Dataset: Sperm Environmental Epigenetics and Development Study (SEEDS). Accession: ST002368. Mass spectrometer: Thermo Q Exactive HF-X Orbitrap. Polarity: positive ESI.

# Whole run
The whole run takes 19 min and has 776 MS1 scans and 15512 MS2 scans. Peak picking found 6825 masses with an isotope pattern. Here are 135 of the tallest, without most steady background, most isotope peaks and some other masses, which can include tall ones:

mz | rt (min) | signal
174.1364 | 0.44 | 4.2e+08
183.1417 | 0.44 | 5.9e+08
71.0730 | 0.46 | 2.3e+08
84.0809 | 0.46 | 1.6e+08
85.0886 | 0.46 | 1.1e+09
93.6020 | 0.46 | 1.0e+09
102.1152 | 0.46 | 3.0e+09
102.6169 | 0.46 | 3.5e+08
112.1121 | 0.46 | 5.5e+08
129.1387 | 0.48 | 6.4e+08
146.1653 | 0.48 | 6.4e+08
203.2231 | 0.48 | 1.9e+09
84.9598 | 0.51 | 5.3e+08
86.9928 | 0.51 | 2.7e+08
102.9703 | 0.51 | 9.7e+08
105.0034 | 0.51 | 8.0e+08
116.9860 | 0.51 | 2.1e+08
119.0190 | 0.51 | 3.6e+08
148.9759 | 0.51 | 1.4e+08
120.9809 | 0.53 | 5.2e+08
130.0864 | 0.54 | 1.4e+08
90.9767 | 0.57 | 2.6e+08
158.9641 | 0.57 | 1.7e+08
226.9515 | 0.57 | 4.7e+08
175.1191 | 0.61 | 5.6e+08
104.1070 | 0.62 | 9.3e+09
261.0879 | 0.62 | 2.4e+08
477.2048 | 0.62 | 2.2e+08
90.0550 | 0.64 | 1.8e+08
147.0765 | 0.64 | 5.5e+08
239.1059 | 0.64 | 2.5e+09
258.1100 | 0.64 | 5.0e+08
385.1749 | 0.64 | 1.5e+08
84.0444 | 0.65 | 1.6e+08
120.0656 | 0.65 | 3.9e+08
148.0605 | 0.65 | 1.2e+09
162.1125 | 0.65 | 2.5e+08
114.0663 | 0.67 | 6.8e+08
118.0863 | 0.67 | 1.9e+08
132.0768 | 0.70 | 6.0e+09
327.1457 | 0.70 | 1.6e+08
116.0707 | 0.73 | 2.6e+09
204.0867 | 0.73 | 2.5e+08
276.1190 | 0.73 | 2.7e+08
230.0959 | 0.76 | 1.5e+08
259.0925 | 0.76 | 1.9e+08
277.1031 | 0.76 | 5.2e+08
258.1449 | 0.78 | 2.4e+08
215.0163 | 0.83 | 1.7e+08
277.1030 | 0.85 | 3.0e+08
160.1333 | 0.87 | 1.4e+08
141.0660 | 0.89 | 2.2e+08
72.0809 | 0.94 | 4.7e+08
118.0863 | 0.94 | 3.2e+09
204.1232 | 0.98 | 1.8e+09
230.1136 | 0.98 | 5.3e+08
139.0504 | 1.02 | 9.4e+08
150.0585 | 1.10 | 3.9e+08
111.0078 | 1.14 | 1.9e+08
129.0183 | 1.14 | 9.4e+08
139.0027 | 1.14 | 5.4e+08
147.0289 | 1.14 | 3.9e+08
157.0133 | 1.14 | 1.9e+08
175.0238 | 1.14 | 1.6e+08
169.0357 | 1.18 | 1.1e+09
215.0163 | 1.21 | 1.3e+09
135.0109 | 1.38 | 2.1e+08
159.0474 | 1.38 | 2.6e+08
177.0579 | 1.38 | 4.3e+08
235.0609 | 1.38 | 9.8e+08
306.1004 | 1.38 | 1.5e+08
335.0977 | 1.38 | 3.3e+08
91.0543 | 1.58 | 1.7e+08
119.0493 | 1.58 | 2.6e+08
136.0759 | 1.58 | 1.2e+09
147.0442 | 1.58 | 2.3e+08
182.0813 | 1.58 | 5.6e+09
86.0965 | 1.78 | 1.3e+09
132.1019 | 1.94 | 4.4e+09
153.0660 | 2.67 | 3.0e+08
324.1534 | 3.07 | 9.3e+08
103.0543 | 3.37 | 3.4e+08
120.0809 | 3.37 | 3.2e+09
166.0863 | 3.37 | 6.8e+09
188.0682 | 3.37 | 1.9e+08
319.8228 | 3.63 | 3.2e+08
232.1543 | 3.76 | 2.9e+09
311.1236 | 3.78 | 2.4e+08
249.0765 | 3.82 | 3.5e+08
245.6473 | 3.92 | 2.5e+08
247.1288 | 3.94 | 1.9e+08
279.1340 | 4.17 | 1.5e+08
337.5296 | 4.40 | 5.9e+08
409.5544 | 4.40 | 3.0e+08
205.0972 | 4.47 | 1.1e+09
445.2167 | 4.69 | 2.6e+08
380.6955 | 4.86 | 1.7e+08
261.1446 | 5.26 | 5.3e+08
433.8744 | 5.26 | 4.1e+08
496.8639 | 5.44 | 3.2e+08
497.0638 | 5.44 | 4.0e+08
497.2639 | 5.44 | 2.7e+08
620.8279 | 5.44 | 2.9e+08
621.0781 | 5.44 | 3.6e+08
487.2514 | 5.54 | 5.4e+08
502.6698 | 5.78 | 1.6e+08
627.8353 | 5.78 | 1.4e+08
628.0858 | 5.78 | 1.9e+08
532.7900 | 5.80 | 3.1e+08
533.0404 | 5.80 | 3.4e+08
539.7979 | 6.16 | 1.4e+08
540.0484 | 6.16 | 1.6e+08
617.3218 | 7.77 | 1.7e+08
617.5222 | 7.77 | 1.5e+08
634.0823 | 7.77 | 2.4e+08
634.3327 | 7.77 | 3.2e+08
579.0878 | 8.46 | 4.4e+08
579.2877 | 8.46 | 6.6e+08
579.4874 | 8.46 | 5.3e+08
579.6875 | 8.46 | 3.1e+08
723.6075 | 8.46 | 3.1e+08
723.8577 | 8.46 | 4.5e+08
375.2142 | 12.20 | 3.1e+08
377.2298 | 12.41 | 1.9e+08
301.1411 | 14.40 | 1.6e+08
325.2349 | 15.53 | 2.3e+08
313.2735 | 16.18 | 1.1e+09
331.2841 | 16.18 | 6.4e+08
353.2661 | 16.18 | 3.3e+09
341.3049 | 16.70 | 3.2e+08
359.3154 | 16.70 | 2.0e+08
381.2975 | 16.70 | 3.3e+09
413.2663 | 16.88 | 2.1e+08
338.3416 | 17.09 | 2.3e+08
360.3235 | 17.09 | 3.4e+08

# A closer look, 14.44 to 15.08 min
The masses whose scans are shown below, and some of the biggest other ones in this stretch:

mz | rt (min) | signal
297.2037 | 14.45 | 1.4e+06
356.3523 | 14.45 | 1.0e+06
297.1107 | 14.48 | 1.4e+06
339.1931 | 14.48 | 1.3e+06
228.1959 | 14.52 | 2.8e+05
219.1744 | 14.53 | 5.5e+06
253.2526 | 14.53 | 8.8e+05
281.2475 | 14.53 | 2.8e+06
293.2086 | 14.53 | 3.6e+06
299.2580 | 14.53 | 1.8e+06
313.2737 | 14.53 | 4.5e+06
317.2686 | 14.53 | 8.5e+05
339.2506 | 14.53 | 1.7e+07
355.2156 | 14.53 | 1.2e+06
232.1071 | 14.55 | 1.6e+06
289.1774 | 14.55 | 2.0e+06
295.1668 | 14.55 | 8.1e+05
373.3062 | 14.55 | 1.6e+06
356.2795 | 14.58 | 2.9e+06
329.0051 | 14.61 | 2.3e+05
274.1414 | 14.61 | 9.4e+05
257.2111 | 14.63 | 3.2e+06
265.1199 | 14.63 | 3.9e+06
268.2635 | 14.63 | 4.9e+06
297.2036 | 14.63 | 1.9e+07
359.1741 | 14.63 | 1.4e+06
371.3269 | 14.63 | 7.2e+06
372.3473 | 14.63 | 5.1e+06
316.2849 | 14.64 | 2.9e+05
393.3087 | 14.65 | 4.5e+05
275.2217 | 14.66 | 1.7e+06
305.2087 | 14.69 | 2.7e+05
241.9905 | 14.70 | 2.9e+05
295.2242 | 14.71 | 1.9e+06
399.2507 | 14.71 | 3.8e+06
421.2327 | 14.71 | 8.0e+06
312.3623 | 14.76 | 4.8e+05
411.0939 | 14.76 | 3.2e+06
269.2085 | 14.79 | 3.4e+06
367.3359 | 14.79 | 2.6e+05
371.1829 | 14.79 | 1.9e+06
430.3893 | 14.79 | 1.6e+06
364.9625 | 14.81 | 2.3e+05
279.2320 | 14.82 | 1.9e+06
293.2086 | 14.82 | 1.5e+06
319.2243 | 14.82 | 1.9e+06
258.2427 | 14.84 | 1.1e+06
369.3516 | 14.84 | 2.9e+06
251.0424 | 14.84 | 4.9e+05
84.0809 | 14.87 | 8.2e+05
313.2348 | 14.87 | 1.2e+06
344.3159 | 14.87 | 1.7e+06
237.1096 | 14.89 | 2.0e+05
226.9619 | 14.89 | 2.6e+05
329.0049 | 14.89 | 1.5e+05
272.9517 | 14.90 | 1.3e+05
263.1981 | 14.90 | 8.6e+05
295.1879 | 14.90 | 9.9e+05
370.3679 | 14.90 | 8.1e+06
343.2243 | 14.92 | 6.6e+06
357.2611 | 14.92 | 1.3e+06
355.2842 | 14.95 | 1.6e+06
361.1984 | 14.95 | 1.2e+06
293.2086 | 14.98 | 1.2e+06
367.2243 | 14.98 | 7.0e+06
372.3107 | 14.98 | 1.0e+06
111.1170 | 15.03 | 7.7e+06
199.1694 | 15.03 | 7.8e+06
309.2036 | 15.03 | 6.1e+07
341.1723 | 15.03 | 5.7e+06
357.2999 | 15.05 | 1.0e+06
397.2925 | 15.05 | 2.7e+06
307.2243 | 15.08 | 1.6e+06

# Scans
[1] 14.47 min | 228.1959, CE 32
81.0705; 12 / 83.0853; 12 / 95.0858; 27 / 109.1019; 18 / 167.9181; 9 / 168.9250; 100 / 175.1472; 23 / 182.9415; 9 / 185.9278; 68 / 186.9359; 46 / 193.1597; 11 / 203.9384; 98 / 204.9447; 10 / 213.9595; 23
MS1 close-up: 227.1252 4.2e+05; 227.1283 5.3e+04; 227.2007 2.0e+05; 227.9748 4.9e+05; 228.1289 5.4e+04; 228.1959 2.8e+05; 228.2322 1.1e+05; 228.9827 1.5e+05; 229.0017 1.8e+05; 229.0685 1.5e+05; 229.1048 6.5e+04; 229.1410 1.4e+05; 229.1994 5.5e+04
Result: Best ion formula, uncertain: C13H26NO2+. This spectrum alone may not be enough to confirm it. Some main peaks are unassigned, so the spectrum may be mixed. The spectrum may be mixed.

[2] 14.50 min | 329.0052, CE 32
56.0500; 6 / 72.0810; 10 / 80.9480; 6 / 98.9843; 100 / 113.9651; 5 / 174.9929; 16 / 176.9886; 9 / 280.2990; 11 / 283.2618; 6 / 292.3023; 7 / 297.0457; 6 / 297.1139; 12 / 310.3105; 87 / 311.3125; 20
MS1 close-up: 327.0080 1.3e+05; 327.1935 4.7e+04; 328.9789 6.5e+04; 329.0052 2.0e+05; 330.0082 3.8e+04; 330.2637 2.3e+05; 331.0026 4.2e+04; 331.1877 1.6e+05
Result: Likely inorganic or metal-containing ion. This scan alone may not settle the call. Estimated probability 0.78.

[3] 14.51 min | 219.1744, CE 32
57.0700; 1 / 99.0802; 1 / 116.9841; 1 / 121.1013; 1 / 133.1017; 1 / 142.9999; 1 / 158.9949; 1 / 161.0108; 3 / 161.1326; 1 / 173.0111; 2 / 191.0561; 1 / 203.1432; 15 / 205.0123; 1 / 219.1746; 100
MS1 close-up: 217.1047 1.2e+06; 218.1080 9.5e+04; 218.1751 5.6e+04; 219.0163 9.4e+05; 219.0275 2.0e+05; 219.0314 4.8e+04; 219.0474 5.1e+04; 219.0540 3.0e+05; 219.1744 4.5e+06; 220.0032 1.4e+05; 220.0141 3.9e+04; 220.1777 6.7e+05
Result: C15H23O+; most likely C15H22O as [M+H]+. No structure assigned. Estimated probability 0.85.
Fragment ions:
- m/z 57.0700 C4H9+
- m/z 99.0802 C6H11O+
- m/z 121.1013 C9H13+
- m/z 133.1017 C10H13+
- m/z 161.1326 C12H17+
- m/z 203.1432 C14H19O+
- m/z 219.1746 precursor

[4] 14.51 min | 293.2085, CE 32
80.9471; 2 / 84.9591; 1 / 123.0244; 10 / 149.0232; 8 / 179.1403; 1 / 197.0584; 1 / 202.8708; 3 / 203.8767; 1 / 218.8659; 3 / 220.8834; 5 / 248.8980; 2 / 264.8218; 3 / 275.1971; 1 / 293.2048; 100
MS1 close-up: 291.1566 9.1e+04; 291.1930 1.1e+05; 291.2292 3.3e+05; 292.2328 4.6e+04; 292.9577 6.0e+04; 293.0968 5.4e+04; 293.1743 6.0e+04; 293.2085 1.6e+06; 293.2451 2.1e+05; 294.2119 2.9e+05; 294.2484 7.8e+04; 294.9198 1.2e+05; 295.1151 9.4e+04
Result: Likely inorganic or metal-containing ion. This scan alone may not settle the call. Estimated probability 0.78.

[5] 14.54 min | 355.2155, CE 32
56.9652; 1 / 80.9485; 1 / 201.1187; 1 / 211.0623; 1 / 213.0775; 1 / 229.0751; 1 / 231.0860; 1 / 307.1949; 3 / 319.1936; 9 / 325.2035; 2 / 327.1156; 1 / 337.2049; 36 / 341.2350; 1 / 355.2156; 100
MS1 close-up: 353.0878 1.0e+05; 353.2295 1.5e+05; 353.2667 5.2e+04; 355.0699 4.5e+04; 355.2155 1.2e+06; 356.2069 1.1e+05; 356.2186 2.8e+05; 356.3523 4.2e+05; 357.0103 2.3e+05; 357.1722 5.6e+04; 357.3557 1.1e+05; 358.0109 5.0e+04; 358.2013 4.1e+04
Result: Neutral losses: H2O to 337.2049, 2 H2O to 319.1936.

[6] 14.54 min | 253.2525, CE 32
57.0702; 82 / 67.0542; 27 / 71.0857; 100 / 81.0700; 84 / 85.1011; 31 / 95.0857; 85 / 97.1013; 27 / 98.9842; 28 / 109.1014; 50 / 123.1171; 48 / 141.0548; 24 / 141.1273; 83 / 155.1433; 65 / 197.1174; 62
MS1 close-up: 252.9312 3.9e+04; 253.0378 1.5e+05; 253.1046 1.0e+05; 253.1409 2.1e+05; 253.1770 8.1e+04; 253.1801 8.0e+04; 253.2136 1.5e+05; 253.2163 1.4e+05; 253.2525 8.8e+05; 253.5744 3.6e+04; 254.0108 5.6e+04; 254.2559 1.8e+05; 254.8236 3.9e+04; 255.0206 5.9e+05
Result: Tentative formulas, best first: C17H33O+ 0.94. Assuming C17H33O+: peaks explained: 155.1433 C10H19O+, 141.1273 C9H17O+, 123.1171 C9H15+, 109.1014 C8H13+, 97.1013 C7H13+, 95.0857 C7H11+, 85.1011 C6H13+, 81.0700 C6H9+, 71.0857 C5H11+, 67.0542 C5H7+, 57.0702 C4H9+. The spectrum may be mixed.

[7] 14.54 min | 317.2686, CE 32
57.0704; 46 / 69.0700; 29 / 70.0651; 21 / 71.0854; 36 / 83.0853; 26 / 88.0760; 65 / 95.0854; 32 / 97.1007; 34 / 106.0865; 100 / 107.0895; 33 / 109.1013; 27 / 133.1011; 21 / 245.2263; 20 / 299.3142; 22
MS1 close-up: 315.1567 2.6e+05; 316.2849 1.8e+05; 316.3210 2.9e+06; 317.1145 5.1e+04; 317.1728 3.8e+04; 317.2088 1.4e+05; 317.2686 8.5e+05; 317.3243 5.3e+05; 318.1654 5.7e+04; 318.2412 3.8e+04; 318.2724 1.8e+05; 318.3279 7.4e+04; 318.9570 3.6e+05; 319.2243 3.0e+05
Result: Fragments with one fitting formula: 109.1013 C8H13+, 106.0865 C4H12NO2+, 95.0854 C7H11+, 88.0760 C4H10NO+, 83.0853 C6H11+, 71.0854 C5H11+, 70.0651 C4H8N+, 69.0700 C5H9+, 57.0704 C4H9+. Possible markers: 70.0651 (proline immonium).

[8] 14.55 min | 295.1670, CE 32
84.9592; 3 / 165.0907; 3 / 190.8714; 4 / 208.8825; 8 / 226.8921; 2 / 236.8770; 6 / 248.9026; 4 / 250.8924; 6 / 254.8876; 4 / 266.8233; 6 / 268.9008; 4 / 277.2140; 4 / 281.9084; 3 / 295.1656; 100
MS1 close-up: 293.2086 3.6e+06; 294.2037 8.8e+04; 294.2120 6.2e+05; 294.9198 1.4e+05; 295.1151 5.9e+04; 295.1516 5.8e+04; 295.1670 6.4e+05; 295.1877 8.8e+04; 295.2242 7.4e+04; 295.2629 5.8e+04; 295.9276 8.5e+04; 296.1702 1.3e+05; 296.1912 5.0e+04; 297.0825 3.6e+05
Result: Composition C18H24NaO2+; not identified further. This ion alone may not settle the call.

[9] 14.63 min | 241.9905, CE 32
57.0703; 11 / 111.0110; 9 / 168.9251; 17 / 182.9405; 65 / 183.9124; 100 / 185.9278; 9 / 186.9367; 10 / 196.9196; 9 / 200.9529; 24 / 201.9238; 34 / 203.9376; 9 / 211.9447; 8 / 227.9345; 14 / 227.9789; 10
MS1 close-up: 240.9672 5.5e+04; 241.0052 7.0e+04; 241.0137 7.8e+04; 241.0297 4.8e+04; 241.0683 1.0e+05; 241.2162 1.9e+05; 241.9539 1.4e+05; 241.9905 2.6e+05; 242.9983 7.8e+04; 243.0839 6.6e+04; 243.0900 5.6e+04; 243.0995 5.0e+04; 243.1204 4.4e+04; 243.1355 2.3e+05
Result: Likely inorganic or metal-containing ion. Estimated probability 0.80.

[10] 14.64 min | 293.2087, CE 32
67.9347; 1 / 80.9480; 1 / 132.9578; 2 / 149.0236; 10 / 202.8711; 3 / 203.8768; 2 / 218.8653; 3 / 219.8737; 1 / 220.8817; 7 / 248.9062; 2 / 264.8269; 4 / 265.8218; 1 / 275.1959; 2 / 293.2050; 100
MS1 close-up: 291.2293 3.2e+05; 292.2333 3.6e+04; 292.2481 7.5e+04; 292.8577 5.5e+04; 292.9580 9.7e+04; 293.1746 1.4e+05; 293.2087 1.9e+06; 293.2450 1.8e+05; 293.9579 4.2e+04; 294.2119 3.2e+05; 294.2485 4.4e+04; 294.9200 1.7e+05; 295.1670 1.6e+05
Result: Likely inorganic or metal-containing ion. Estimated probability 0.80.

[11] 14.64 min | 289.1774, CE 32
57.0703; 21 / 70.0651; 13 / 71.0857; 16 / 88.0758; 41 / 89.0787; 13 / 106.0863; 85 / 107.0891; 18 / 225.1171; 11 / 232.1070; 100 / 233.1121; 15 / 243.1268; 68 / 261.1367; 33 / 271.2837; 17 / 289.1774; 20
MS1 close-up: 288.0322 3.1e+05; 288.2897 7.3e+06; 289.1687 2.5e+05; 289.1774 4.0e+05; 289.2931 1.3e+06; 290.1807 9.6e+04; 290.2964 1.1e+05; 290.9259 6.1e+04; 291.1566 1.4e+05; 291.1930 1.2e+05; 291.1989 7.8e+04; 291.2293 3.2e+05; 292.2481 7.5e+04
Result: Fragments with one fitting formula: 106.0863 C4H12NO2+, 88.0758 C4H10NO+, 71.0857 C5H11+, 70.0651 C4H8N+, 57.0703 C4H9+. The spectrum may be mixed.

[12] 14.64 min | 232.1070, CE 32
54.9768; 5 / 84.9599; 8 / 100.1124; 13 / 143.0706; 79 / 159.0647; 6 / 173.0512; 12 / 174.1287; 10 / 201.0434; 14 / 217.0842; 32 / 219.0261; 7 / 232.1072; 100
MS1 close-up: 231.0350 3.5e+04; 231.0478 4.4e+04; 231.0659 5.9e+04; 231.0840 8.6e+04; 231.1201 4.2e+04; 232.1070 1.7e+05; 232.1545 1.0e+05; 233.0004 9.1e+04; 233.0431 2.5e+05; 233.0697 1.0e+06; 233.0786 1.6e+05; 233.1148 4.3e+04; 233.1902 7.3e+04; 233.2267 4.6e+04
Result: Fragments with one fitting formula: 100.1124 C6H14N+.

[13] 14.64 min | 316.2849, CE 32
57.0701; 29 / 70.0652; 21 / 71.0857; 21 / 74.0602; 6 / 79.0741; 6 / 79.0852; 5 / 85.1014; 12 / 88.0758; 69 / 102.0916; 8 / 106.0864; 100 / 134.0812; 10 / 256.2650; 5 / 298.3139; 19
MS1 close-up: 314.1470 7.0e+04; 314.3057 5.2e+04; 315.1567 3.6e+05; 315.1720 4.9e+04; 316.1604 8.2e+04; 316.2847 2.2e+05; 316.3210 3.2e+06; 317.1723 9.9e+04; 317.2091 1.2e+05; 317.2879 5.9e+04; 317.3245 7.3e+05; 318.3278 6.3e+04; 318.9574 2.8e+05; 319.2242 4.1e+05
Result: C18H38NO3+; most likely C18H37NO3 as [M+H]+. No structure assigned. Estimated probability 0.70. The spectrum may be mixed.
Structure candidates for C18H37NO3 [M+H]+, most likely first:
- 25% N,N-bis(2-hydroxyethyl)tetradecanamide, CCCCCCCCCCCCCC(=O)N(CCO)CCO
- 75% something else
Fragment ions:
- m/z 57.0701 C4H9+
- m/z 70.0652 C4H8N+
- m/z 71.0857 C5H11+
- m/z 74.0602 C3H8NO+
- m/z 85.1014 C6H13+
- m/z 88.0758 C4H10NO+
- m/z 102.0916 C5H12NO+
- m/z 106.0864 C4H12NO2+
- m/z 134.0812 C5H12NO3+

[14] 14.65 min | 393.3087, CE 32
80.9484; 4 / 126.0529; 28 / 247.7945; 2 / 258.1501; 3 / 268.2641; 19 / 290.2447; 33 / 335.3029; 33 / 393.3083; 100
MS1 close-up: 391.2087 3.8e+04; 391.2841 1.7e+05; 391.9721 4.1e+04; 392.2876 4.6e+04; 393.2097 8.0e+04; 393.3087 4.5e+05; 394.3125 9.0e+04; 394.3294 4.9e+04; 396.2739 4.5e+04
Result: Best ion formula, uncertain: C21H42N2NaO3+. Estimated probability 0.79. Likely class: Carboxylic acids and derivatives.
Fragment ions:
- m/z 126.0529 C4H9NNaO2+
- m/z 268.2641 C17H34NO+
- m/z 335.3029 C19H40N2NaO+
- m/z 393.3083 precursor

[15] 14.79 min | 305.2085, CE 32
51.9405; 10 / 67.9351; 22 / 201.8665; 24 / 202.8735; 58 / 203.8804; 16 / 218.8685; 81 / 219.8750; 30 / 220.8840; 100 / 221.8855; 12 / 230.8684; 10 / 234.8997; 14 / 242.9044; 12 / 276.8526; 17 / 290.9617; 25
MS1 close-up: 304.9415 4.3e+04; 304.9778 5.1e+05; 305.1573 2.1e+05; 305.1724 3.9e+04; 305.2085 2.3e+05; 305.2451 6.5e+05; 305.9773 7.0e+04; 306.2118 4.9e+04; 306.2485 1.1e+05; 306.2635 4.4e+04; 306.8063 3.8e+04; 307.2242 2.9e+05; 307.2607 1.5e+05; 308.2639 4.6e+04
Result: Composition C17H30NaO3+; not identified further. This ion alone may not settle the call. Some main peaks are unassigned, so the spectrum may be mixed. The spectrum may be mixed.

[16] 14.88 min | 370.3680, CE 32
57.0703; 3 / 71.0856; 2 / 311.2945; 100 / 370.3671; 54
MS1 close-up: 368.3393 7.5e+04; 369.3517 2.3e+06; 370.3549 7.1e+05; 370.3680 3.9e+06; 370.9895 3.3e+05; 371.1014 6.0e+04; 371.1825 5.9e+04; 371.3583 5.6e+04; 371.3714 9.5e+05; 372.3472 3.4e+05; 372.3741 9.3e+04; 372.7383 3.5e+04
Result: Likely Choline stearate, CCCCCCCCCCCCCCCCCC(=O)OCC[N+](C)(C)C or a close isomer (C23H48NO2, [M]+). Estimated probability 0.79. Likely class: Organonitrogen compounds.
Fragment ions:
- m/z 311.2945 C20H39O2+
- m/z 370.3671 precursor

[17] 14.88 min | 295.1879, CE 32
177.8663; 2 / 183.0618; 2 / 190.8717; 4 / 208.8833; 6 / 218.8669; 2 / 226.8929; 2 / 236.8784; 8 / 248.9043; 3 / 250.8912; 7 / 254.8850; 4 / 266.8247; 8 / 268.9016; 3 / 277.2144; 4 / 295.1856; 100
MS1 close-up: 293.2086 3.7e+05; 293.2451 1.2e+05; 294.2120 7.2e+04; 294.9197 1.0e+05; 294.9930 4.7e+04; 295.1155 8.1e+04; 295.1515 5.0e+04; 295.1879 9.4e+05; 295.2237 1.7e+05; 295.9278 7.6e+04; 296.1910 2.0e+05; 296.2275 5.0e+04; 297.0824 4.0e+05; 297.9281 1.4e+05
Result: Likely inorganic or metal-containing ion. Estimated probability 0.80.

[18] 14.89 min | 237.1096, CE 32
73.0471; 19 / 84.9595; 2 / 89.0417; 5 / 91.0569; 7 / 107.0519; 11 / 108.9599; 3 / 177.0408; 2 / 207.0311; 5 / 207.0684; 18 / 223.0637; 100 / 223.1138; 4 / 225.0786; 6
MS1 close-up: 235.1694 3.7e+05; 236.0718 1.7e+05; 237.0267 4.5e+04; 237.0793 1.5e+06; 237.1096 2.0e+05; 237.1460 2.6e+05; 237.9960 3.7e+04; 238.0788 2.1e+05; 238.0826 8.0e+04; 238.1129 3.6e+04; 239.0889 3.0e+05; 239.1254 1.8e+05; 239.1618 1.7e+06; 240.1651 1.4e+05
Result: Likely siloxane background ion. Estimated probability 0.95. The spectrum may be mixed.

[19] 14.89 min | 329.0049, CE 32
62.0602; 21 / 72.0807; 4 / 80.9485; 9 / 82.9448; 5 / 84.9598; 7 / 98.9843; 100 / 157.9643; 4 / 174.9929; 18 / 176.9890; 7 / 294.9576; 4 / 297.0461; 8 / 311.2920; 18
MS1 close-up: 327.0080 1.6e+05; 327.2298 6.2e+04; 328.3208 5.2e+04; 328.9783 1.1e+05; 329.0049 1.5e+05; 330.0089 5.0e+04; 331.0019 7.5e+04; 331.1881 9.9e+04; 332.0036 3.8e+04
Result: Likely inorganic or metal-containing ion. This scan alone may not settle the call. Estimated probability 0.78. The spectrum may be mixed.

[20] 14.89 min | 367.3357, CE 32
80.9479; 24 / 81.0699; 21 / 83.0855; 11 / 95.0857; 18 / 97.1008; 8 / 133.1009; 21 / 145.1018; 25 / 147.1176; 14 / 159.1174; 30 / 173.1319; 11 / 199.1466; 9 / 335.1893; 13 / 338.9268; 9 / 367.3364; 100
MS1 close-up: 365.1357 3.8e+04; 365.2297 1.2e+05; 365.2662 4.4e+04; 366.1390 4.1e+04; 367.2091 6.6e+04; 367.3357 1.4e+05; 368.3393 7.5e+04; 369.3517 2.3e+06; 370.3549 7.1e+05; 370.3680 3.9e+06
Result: [M+H-2H2O]+ of C27H46O2; a weak lead is 4beta-hydroxy-cholesterol (LMST01010014), CC(C)CCCC(C)C1CCC2C3CC=C4C(O)C(O)CCC4(C)C3CCC12C or something close to it. Estimated probability 0.52. Likely class: Steroids and steroid derivatives.
Structure candidates for C27H46O2 [M+H-2H2O]+, most likely first:
- 21% 4beta-hydroxy-cholesterol (LMST01010014), CC(C)CCCC(C)C1CCC2C3CC=C4C(O)C(O)CCC4(C)C3CCC12C
- 12% 7alpha-Hydroxycholesterol, CC(C)CCCC(C)C1CCC2C3C(O)C=C4CC(O)CCC4(C)C3CCC12C
- 10% CC(C)CCCC(C)C1(O)CCC2C3CC=C4CC(O)CCC4(C)C3CCC21C
- 7% CC(C)CCCC(C)C1CCC2C3C=CC4(O)CC(O)CCC4(C)C3CCC12C
- 6% CC(C)CCCC(C)C1CCC2C3CC(O)C4=CC(O)CCC4(C)C3CCC12C
- 44% something else
Fragment ions:
- m/z 81.0699 C6H9+
- m/z 83.0855 C6H11+
- m/z 95.0857 C7H11+
- m/z 97.1008 C7H13+
- m/z 133.1009 C10H13+
- m/z 145.1018 C11H13+
- m/z 147.1176 C11H15+
- m/z 159.1174 C12H15+
- m/z 173.1319 C13H17+
- m/z 367.3364 precursor

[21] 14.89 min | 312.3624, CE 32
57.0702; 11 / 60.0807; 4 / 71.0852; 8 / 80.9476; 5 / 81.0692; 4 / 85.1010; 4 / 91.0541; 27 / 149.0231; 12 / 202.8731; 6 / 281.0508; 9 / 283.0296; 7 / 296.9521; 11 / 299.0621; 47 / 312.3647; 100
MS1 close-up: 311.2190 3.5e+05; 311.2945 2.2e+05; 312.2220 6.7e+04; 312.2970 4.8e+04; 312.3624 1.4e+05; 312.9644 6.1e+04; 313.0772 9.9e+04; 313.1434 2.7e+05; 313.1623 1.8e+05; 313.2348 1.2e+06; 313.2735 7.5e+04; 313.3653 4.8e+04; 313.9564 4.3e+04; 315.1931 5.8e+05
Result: Fragments with one fitting formula: 91.0541 C7H7+, 85.1010 C6H13+, 71.0852 C5H11+, 60.0807 C3H10N+, 57.0702 C4H9+. Possible markers: 91.0541 (benzyl or tropylium). The spectrum may be mixed.

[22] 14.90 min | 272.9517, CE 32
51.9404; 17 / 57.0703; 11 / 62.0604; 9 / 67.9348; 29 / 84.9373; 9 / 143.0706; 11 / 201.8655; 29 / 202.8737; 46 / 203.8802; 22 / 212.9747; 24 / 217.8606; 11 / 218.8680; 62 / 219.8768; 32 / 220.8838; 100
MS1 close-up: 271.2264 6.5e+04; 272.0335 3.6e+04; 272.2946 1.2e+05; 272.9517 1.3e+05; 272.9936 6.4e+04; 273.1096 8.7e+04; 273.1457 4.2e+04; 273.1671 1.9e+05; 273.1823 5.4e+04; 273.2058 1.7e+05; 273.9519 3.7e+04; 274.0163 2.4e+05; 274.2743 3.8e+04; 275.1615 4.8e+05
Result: Likely inorganic or metal-containing ion. Estimated probability 0.80. The spectrum may be mixed.

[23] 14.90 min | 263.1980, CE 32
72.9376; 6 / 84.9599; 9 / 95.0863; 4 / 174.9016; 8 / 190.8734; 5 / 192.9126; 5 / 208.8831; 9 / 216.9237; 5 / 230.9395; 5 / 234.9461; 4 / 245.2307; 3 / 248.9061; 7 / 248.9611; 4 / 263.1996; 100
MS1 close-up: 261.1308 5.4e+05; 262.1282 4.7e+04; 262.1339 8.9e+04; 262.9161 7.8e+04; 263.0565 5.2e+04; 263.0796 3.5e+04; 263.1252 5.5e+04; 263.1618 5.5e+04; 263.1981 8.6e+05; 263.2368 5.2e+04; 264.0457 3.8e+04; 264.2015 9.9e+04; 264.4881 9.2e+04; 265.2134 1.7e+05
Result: Composition C15H28NaO2+; not identified further. This ion alone may not settle the call.

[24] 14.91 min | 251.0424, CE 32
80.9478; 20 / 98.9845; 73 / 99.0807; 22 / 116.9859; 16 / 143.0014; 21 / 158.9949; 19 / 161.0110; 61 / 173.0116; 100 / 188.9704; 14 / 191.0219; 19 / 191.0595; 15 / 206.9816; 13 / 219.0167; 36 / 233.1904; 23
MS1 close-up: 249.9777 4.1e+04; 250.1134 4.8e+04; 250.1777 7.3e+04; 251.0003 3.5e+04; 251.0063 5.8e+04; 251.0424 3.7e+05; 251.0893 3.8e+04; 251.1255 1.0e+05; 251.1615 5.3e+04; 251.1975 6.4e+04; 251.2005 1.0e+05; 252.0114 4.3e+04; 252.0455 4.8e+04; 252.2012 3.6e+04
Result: Likely metal adduct ion. Estimated probability 0.53. The spectrum may be mixed.

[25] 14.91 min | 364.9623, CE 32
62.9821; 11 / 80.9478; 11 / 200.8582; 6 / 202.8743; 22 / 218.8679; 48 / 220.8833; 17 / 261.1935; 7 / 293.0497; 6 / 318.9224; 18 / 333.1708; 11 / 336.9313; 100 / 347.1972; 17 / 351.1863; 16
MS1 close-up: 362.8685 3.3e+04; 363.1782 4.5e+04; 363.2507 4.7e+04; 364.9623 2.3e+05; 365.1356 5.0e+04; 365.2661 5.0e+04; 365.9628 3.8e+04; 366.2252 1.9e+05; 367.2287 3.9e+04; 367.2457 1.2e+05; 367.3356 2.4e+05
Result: Likely inorganic or metal-containing ion. Estimated probability 0.80.

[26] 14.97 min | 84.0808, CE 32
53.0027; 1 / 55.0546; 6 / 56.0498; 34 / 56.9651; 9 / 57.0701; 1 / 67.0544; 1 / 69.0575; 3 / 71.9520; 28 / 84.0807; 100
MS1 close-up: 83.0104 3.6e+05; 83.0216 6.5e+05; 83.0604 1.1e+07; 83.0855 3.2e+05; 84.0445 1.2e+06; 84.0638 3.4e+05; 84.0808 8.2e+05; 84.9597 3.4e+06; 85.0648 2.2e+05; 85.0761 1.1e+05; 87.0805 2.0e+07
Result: Best ion formula, uncertain: C5H10N+. This spectrum alone may not be enough to confirm it. Estimated probability 0.70. The spectrum may be mixed.
Structure candidates for C5H9N [M+H]+, most likely first:
- 17% Pentanenitrile, CCCCC#N
- 3% 1,2,3,6-Tetrahydropyridine, C1=CCNCC1
- 80% something else
Fragment ions:
- m/z 55.0546 C4H7+
- m/z 56.0498 C3H6N+
- m/z 67.0544 C5H7+
- m/z 84.0807 precursor

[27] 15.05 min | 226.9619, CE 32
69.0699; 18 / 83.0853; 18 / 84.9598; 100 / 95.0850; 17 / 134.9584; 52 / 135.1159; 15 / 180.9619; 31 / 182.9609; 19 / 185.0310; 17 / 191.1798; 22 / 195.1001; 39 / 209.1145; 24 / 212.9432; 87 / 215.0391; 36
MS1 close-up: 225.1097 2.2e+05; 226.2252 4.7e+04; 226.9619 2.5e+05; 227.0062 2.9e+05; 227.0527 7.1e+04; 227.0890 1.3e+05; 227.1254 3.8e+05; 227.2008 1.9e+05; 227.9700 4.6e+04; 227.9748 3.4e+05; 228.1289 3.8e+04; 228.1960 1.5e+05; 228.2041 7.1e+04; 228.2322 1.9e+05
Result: No confident match or formula. The spectrum may be mixed.

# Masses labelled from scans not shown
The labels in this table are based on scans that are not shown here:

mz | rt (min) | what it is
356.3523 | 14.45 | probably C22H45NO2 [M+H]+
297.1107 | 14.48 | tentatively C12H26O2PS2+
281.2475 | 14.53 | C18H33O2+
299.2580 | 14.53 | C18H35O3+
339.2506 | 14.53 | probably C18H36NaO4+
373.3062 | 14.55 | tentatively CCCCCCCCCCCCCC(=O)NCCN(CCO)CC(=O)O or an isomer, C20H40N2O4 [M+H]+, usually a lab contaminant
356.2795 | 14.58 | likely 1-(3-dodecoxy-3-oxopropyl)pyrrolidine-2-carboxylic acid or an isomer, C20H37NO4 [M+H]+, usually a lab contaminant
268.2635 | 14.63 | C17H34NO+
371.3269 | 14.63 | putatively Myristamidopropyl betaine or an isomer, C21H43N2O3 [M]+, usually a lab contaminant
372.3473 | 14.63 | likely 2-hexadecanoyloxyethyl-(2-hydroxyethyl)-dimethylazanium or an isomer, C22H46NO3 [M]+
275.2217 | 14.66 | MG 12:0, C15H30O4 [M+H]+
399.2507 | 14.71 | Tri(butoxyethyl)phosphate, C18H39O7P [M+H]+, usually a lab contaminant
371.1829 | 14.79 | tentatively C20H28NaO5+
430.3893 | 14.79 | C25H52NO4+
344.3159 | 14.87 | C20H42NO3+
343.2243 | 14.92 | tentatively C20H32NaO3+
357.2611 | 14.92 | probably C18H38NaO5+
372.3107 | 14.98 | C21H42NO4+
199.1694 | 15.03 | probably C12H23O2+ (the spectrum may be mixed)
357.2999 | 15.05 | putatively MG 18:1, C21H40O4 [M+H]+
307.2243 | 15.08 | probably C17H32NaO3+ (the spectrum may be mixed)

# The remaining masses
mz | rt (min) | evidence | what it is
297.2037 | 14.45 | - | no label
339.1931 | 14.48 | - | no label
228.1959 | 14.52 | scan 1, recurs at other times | tentatively C13H26NO2+ (the spectrum may be mixed) (perhaps background, or a peak's tail)
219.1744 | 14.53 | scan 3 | probably C15H22O [M+H]+
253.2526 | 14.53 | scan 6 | no label
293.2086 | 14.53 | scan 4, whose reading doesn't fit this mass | no label
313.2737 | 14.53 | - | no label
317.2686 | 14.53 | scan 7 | no label
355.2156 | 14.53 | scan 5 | no label
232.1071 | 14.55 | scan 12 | no label
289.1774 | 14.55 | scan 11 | no label
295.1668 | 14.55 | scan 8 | probably C18H24NaO2+
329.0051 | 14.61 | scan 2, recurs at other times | probably an inorganic or metal-containing ion (perhaps background, or a peak's tail)
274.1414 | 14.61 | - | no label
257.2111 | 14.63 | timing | probably [M+H-H2O]+ of the molecule that gives 275.2217 (MG 12:0)
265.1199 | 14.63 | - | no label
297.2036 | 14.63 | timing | probably [M+Na]+ of the molecule that gives 275.2217 (MG 12:0)
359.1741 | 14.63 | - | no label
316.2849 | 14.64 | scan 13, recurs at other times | probably C18H37NO3 [M+H]+ (the spectrum may be mixed) (perhaps background, or a peak's tail)
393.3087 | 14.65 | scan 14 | tentatively C21H42N2NaO3+
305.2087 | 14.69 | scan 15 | probably C17H30NaO3+ (the spectrum may be mixed)
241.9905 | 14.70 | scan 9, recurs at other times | probably an inorganic or metal-containing ion (perhaps background, or a peak's tail)
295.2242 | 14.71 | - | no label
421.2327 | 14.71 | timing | probably [M+Na]+ of the molecule that gives 399.2507 (Tri(butoxyethyl)phosphate), usually a lab contaminant
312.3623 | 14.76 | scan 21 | no label
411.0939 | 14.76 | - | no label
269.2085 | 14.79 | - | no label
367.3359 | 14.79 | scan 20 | tentatively 4beta-hydroxy-cholesterol (LMST01010014) or an isomer, C27H46O2 [M+H-2H2O]+
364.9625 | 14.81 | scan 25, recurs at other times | probably an inorganic or metal-containing ion (perhaps background, or a peak's tail)
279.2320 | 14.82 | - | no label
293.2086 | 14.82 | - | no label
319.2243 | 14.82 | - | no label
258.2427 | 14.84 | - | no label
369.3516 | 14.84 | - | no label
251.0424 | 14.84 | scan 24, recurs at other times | probably a metal adduct ion (perhaps background, or a peak's tail)
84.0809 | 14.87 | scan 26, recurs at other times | tentatively C5H10N+ (the spectrum may be mixed) (perhaps background, or a peak's tail)
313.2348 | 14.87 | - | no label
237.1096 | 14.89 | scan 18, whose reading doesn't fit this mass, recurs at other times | no label (perhaps background, or a peak's tail)
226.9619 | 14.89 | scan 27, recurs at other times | no label (perhaps background, or a peak's tail)
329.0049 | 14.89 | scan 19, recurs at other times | probably an inorganic or metal-containing ion (perhaps background, or a peak's tail)
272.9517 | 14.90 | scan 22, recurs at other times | probably an inorganic or metal-containing ion (perhaps background, or a peak's tail)
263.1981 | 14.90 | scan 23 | probably C15H28NaO2+
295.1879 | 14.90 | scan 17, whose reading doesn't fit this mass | no label
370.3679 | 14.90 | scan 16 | likely Choline stearate or an isomer, C23H48NO2 [M]+
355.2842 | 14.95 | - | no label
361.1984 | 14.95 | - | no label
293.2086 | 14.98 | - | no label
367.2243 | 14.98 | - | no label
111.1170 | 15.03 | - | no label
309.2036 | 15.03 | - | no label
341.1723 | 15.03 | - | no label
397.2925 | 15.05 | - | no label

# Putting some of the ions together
- At 14.66 min, 3 masses probably come from one molecule, MG 12:0 (C15H30O4): 275.2217 [M+H]+, 297.2036 [M+Na]+ and 257.2111 [M+H-H2O]+.
- At 14.71 min, 2 masses probably come from one molecule, Tri(butoxyethyl)phosphate (C18H39O7P), usually a lab contaminant: 399.2507 [M+H]+ and 421.2327 [M+Na]+.